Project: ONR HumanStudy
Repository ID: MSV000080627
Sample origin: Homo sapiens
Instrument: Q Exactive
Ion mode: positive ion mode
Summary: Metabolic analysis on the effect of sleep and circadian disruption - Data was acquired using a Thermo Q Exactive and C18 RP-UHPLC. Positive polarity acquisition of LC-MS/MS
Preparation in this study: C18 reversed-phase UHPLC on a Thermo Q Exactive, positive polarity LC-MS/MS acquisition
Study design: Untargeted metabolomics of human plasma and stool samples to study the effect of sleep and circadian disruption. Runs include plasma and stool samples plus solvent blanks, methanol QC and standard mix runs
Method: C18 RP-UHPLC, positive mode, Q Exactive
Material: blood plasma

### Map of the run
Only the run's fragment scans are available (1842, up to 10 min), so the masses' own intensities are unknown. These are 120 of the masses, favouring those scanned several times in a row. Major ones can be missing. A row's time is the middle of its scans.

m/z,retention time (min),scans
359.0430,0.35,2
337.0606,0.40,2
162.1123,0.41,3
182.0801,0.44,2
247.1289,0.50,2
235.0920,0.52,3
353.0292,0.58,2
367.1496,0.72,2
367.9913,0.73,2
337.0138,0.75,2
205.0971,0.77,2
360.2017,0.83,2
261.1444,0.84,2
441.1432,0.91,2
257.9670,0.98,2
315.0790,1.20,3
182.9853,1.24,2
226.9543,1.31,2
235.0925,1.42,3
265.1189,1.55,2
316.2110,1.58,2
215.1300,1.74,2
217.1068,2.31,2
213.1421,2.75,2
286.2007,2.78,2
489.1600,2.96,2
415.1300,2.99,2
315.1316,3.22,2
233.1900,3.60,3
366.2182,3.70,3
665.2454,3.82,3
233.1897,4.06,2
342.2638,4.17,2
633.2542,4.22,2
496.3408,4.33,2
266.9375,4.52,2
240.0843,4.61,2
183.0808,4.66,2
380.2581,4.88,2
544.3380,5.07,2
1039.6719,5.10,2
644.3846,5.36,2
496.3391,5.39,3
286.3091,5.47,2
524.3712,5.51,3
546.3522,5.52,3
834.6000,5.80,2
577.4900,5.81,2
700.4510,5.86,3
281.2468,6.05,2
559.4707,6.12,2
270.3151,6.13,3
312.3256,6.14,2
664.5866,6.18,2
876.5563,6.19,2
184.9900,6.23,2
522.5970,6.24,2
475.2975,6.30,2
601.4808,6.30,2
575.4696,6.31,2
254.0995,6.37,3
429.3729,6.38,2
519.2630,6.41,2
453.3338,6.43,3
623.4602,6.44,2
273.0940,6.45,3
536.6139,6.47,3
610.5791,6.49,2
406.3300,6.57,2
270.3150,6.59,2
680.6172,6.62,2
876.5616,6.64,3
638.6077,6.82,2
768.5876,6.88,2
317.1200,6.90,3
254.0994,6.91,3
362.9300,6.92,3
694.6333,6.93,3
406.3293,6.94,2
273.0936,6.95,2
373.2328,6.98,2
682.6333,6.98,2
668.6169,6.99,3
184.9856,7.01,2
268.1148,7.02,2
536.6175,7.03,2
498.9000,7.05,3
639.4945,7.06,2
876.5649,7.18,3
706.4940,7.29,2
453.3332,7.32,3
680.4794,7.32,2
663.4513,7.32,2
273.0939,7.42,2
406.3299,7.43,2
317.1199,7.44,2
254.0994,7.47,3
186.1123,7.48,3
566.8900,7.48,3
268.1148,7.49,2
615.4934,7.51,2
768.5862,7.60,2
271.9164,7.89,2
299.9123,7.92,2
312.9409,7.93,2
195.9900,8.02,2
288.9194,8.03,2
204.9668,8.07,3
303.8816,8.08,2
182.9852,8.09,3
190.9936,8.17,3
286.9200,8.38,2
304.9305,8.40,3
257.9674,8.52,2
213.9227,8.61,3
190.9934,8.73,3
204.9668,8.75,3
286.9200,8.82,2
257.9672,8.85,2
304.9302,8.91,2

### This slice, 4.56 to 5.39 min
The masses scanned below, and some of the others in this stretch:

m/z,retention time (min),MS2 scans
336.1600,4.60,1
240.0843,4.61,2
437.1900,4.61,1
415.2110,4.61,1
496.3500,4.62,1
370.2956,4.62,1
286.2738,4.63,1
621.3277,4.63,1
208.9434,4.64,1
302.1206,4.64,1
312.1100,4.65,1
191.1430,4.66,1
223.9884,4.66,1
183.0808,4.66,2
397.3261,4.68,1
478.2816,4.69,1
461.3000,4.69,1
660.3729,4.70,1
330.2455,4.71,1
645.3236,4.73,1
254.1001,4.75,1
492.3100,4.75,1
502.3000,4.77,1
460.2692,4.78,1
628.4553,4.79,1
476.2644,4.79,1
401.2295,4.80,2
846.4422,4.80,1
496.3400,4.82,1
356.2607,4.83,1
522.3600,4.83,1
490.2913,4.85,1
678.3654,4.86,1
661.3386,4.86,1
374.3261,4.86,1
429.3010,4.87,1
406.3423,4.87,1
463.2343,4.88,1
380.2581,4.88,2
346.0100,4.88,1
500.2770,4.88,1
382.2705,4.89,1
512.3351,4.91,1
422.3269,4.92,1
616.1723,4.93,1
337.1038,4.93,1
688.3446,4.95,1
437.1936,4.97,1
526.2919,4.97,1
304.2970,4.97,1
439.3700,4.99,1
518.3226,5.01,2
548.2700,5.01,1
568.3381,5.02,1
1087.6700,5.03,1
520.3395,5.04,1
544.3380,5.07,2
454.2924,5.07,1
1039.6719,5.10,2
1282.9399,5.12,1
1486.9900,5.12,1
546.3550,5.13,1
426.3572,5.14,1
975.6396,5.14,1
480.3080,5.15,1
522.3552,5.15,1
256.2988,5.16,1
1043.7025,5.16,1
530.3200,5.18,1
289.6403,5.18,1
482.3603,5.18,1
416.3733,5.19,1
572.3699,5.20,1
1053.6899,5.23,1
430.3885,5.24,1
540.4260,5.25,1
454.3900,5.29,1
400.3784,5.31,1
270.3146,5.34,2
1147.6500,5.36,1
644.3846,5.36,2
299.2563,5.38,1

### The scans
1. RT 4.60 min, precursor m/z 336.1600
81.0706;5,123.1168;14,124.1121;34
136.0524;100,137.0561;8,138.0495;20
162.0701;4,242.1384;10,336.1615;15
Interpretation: Small ions: 124.1121 C8H14N+, 123.1168 C9H15+.

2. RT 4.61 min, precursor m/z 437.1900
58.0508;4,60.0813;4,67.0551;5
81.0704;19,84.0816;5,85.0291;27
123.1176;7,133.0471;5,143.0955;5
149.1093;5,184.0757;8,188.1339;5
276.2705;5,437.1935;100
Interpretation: Small ions: 123.1176 C9H15+, 85.0291 C4H5O2+, 84.0816 C5H10N+, 81.0704 C6H9+, 67.0551 C5H7+, 60.0813 C3H10N+. Often a marker: 85.0291 (the acylcarnitine marker), 84.0816 (lysine or pipecolate immonium); isomers are possible.

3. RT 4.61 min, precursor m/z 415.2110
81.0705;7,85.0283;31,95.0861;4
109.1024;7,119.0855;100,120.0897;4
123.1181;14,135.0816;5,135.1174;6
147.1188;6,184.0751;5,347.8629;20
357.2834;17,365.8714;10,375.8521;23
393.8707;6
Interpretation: Ion formula probably C24H31O6+.
Peak assignments:
81.0705: C6H9+
85.0283: C4H5O2+
95.0861: C7H11+
119.0855: C9H11+
135.1174: C10H15+
Possible structures for C24H30O6 [M+H]+ (probability):
Austinoneol, C=C1C2(C)CC3=C(C)C4(C=CC(=O)OC4(C)C)CCC3(C)C1(C(=O)OC)C(=O)C2O 0.10
Dimethyldibenzylidene sorbitol, Cc1ccc(C2OC3COC(c4ccc(C)c(C)c4)OC3C(C(O)CO)O2)cc1C 0.05
other 0.85

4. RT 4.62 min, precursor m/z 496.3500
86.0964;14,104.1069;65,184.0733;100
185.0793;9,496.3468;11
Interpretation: Small ions: 104.1069 C5H14NO+, 86.0964 C5H12N+. Often a marker: 104.1069 (choline); isomers are possible.

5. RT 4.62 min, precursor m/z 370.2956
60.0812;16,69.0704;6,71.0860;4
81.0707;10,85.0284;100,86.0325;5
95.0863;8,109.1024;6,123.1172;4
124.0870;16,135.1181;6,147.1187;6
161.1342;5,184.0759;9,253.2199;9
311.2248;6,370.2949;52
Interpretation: C21H40NO4+; most likely C21H40NO4 as [M]+. No structure assigned.
Peak assignments:
60.0812: C3H10N+
69.0704: C5H9+
71.0860: C5H11+
81.0707: C6H9+
85.0284: C4H5O2+
95.0863: C7H11+
123.1172: C9H15+
370.2949: C21H40NO4+ precursor

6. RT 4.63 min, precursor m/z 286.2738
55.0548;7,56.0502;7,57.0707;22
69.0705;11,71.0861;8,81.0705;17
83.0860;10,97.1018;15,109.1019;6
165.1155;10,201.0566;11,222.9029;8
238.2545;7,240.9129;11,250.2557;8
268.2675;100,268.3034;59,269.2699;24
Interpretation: Composition C17H36NO2+; not identified further. Much of the strong signal is not assigned to this ion.

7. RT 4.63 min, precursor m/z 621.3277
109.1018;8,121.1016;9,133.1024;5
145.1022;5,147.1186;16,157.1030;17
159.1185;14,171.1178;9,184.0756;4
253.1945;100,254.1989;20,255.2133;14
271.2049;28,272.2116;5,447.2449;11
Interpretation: Small ions: 171.1178 C13H15+, 121.1016 C9H13+, 109.1018 C8H13+.

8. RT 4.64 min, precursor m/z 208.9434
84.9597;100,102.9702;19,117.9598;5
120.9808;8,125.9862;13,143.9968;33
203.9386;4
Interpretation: Reads as inorganic or metal-containing ion.

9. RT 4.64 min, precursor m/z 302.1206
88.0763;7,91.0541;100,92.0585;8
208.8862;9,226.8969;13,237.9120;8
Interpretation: Formula candidates: C17H20NO2S+ 0.45; C11H21NNaO7+ 0.11. Small ions: 91.0541 C7H7+, 88.0763 C4H10NO+. Often a marker: 91.0541 (benzyl or tropylium); isomers are possible.

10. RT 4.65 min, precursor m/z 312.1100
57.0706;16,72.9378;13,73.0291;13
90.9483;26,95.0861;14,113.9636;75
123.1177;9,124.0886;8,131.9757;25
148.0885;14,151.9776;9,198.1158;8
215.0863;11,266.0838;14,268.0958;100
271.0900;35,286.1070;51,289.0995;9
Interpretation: Formula candidates: C11H22NO7S+ 0.22. Small ions: 123.1177 C9H15+, 95.0861 C7H11+, 73.0291 C3H5O2+, 57.0706 C4H9+.

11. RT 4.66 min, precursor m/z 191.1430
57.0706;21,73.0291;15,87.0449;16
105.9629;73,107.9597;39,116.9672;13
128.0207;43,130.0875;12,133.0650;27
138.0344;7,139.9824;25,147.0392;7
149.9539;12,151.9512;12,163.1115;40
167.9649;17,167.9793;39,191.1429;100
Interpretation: Composition C13H19O+; not identified further. A better scan would help confirm this. Much of the strong signal is not assigned to this ion.

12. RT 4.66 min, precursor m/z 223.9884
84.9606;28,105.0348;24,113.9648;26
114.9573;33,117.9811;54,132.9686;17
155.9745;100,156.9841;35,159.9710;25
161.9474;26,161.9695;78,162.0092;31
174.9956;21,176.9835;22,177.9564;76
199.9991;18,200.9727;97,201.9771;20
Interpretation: Reads as inorganic or metal-containing ion. A better scan would help confirm this.

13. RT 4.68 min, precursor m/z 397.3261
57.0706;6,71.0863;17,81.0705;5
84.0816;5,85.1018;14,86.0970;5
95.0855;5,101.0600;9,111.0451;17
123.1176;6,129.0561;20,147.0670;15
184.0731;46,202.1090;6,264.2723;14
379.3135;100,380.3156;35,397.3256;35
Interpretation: Small ions: 123.1176 C9H15+, 101.0600 C5H9O2+, 86.0970 C5H12N+, 85.1018 C6H13+, 71.0863 C5H11+, 57.0706 C4H9+.

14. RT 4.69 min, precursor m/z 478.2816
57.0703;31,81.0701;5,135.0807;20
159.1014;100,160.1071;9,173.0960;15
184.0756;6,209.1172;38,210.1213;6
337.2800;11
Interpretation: Ion formula probably C26H40NO7+.
Peak assignments:
57.0703: C4H9+
81.0701: C6H9+
135.0807: C9H11O+
159.1014: C8H15O3+
173.0960: C12H13O+
184.0756: C12H10NO+
209.1172: C12H17O3+

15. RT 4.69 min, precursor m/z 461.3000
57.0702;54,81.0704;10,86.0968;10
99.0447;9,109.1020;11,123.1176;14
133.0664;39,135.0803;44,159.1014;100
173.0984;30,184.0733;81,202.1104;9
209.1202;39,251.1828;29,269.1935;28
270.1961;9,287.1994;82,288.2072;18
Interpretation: Small ions: 123.1176 C9H15+, 109.1020 C8H13+, 99.0447 C5H7O2+, 86.0968 C5H12N+, 81.0704 C6H9+, 57.0702 C4H9+.

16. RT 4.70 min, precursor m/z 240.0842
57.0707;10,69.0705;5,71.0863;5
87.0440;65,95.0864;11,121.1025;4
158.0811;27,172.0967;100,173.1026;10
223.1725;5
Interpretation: Formula candidates: C9H15NNaO5+ 0.08. Small ions: 87.0440 C4H7O2+, 57.0707 C4H9+.

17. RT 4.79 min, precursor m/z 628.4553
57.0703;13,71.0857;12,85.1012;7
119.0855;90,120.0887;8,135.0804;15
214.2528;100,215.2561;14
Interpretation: Small ions: 119.0855 C9H11+, 85.1012 C6H13+, 71.0857 C5H11+, 57.0703 C4H9+.

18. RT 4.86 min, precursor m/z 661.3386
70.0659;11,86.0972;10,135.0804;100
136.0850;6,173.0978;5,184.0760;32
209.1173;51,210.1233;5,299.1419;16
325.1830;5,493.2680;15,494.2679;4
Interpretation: Small ions: 86.0972 C5H12N+, 70.0659 C4H8N+.

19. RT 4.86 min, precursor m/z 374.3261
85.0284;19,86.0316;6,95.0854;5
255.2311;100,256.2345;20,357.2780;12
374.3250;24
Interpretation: Ion formula probably C21H44NO4+.
Peak assignments:
85.0284: C4H5O2+
95.0854: C7H11+
255.2311: C16H31O2+ (C5H13NO2 lost)
374.3250: C21H44NO4+ precursor
Possible structures for C21H44NO4 [M]+ (probability):
bis(2-hydroxyethyl)-methyl-(2-tetradecanoyloxyethyl)azanium, CCCCCCCCCCCCCC(=O)OCC[N+](C)(CCO)CCO 0.10
other 0.90

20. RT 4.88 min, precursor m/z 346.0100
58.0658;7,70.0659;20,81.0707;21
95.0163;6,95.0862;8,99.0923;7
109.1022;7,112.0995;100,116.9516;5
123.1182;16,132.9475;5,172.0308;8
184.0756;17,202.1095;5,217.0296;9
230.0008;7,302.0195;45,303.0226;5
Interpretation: Reads as metal adduct ion.

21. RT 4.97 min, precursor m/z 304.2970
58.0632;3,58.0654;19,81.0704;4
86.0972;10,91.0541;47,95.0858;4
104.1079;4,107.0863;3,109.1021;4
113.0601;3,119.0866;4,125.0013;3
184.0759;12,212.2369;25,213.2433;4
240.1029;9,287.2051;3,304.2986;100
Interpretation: Small ions: 104.1079 C5H14NO+, 95.0858 C7H11+, 91.0541 C7H7+, 86.0972 C5H12N+, 81.0704 C6H9+, 58.0654 C3H8N+. Often a marker: 91.0541 (benzyl or tropylium); isomers are possible.

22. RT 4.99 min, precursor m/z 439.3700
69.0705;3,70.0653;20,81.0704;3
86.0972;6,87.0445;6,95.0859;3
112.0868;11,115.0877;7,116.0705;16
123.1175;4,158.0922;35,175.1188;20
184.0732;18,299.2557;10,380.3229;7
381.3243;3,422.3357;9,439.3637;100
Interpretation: Small ions: 123.1175 C9H15+, 116.0705 C5H10NO2+, 95.0859 C7H11+, 87.0445 C4H7O2+, 86.0972 C5H12N+, 81.0704 C6H9+, 70.0653 C4H8N+, 69.0705 C5H9+. Often a marker: 70.0653 (proline immonium); isomers are possible.

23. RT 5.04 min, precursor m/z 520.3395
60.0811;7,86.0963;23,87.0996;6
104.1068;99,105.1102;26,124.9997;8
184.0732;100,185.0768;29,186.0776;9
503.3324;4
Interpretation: lysophosphatidylcholine; LPC 18:2; C26H50NO7P; [M+H]+.
Peak assignments:
60.0811: C3H10N+
86.0963: C5H12N+
104.1068: C5H14NO+
124.9997: C2H6O4P+
184.0732: C5H15NO4P+

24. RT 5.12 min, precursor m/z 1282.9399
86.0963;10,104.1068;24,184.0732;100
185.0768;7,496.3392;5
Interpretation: Small ions: 104.1068 C5H14NO+, 86.0963 C5H12N+. Often a marker: 104.1068 (choline); isomers are possible.

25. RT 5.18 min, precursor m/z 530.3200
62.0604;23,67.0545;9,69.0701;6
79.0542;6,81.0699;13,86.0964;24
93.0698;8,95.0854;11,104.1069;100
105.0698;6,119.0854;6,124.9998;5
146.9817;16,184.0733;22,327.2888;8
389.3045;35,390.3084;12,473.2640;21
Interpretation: Ion formula probably C27H49NO7P+. A better scan would help confirm this.
Peak assignments:
62.0604: C2H8NO+
67.0545: C5H7+
69.0701: C5H9+
79.0542: C6H7+
81.0699: C6H9+
86.0964: C5H12N+
93.0698: C7H9+
95.0854: C7H11+
104.1069: C5H14NO+
105.0698: C8H9+
119.0854: C9H11+
124.9998: C2H6O4P+
184.0733: C5H15NO4P+
327.2888: C20H39O3+
389.3045: C25H41O3+ (C2H8NO4P lost)
473.2640: C24H42O7P+ (C3H7N lost)

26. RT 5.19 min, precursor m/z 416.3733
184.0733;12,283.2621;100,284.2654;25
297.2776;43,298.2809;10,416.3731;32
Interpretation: Ion formula probably C24H50NO4+.
Peak assignments:
283.2621: C18H35O2+ (C6H15NO2 lost)
297.2776: C19H37O2+ (C5H13NO2 lost)
416.3731: C24H50NO4+ precursor

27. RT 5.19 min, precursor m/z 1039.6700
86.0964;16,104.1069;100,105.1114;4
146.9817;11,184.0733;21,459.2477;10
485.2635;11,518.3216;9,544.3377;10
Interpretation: Elutes with scan 23, and together they fit one molecule, C26H50NO7P, as [M+H]+ there and [2M+H]+ here. Probably LPC 18:2, C26H50NO7P, as [2M+H]+. This ion alone may not settle the call.
Peak assignments:
86.0964: C5H12N+
104.1069: C5H14NO+
184.0733: C5H15NO4P+
518.3216: C26H49NO7P+

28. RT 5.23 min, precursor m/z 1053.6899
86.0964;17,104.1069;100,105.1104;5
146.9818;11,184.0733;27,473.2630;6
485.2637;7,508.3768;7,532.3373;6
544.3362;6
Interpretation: Small ions: 104.1069 C5H14NO+, 86.0964 C5H12N+. Often a marker: 104.1069 (choline); isomers are possible.

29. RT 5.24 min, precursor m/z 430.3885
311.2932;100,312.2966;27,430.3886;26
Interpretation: Tentatively bis(2-hydroxyethyl)-methyl-(2-octadecanoyloxyethyl)azanium, CCCCCCCCCCCCCCCCCC(=O)OCC[N+](C)(CCO)CCO or a related isomer (C25H52NO4, [M]+).
Peak assignments:
311.2932: C20H39O2+ (C5H13NO2 lost)
430.3886: C25H52NO4+ precursor

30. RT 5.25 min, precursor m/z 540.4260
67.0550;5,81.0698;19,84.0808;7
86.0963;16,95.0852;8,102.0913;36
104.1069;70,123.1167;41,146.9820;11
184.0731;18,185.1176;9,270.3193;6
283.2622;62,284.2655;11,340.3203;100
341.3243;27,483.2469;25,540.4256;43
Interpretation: Ion formula probably C31H58NO6+.
Peak assignments:
67.0550: C5H7+
81.0698: C6H9+
84.0808: C5H10N+
86.0963: C5H12N+
95.0852: C7H11+
102.0913: C5H12NO+
104.1069: C5H14NO+
123.1167: C9H15+
185.1176: C10H17O3+
283.2622: C18H35O2+
340.3203: C21H42NO2+
540.4256: C31H58NO6+ precursor

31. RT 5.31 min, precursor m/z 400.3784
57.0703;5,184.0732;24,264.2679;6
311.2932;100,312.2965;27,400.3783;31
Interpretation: C24H50NO3+; most likely C24H50NO3 as [M]+. No structure assigned.
Peak assignments:
57.0703: C4H9+
311.2932: C20H39O2+ (C4H11NO lost)
400.3783: C24H50NO3+ precursor
Possible structures for C24H50NO3 [M]+ (probability):
2-hydroxyethyl-dimethyl-(2-octadecanoyloxyethyl)azanium, CCCCCCCCCCCCCCCCCC(=O)OCC[N+](C)(C)CCO 0.47
other 0.53

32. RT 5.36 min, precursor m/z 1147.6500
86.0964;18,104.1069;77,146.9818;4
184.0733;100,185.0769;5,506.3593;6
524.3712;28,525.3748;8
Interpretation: Small ions: 104.1069 C5H14NO+, 86.0964 C5H12N+. Often a marker: 104.1069 (choline); isomers are possible.

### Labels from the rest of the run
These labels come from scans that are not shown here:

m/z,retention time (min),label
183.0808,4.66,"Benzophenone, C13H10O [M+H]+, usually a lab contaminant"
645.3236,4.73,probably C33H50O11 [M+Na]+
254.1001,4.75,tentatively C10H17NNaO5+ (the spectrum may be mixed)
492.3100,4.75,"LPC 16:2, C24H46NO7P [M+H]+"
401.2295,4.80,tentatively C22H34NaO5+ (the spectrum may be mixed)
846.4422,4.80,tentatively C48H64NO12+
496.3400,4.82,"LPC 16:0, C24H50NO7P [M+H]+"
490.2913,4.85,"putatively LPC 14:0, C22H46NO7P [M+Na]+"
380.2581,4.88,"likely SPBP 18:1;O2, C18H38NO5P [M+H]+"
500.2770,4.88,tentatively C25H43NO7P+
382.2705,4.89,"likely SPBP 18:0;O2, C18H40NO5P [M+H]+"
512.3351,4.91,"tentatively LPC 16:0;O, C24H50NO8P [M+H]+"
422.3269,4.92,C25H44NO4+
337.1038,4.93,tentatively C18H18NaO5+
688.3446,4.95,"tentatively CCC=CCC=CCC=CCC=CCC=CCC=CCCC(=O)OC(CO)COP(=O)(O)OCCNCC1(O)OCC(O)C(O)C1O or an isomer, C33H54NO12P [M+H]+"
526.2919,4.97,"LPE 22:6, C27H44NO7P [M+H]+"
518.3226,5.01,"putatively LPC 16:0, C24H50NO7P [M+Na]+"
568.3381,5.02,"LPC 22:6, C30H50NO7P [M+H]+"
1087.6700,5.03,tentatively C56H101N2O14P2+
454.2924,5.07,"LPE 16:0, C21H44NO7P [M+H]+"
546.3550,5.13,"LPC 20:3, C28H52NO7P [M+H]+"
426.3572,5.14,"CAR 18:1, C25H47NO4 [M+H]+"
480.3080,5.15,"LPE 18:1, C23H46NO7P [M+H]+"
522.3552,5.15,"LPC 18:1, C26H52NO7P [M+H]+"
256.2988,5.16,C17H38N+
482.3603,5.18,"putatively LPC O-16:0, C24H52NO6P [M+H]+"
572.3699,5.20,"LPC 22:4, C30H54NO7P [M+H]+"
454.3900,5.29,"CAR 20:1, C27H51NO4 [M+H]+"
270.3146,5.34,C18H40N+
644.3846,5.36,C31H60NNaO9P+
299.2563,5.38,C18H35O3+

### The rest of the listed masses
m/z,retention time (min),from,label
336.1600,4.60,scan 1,unlabelled
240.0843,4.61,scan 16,unlabelled
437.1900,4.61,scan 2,unlabelled
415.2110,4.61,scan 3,tentatively C24H31O6+
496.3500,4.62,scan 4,unlabelled
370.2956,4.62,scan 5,probably C21H40NO4 [M]+
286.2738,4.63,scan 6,probably C17H36NO2+ (the spectrum may be mixed)
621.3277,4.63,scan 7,unlabelled
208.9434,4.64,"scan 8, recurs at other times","probably an inorganic or metal-containing ion (perhaps background, or a peak's tail)"
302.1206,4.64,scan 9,unlabelled
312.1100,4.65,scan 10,unlabelled
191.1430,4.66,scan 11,probably C13H19O+ (the spectrum may be mixed)
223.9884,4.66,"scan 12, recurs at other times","probably an inorganic or metal-containing ion (perhaps background, or a peak's tail)"
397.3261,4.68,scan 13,unlabelled
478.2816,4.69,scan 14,tentatively C26H40NO7+
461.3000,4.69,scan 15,unlabelled
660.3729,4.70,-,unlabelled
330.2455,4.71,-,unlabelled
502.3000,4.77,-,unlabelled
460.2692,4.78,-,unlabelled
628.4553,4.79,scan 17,unlabelled
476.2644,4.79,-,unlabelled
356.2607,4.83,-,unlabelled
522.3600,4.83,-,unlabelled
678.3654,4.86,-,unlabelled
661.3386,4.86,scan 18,unlabelled
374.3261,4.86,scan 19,tentatively C21H44NO4+
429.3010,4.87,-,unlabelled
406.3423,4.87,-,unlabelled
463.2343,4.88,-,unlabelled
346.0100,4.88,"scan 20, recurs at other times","probably a metal adduct ion (perhaps background, or a peak's tail)"
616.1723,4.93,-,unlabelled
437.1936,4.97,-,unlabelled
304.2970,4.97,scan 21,unlabelled
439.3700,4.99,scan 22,unlabelled
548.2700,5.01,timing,probably [M+Na]+ of the molecule that gives 526.2919 (LPE 22:6)
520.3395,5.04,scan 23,"LPC 18:2, C26H50NO7P [M+H]+"
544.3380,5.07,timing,probably [M+Na]+ of the molecule that gives 522.3552 (LPC 18:1)
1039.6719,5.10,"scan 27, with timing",probably [2M+H]+ of the molecule that gives 520.3395 (LPC 18:2)
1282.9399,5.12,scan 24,unlabelled
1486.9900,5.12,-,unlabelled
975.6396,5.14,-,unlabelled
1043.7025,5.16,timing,probably [2M+H]+ of the molecule that gives 522.3552 (LPC 18:1)
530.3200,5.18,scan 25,tentatively C27H49NO7P+
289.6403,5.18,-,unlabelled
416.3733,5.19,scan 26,tentatively C24H50NO4+
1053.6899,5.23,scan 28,unlabelled
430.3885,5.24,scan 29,"tentatively bis(2-hydroxyethyl)-methyl-(2-octadecanoyloxyethyl)azanium or an isomer, C25H52NO4 [M]+, usually a lab contaminant"
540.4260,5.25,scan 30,tentatively C31H58NO6+
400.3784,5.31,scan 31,probably C24H50NO3 [M]+
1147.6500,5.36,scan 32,unlabelled

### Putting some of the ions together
- At 4.97 min, 2 masses probably come from one molecule, LPE 22:6 (C27H44NO7P): 526.2919 [M+H]+ and 548.2700 [M+Na]+.
- At 5.04 min, 2 masses probably come from one molecule, LPC 18:2 (C26H50NO7P): 520.3395 [M+H]+ and 1039.6719 [2M+H]+.
- At 5.15 min, 3 masses probably come from one molecule, LPC 18:1 (C26H52NO7P): 522.3552 [M+H]+, 544.3380 [M+Na]+ and 1043.7025 [2M+H]+.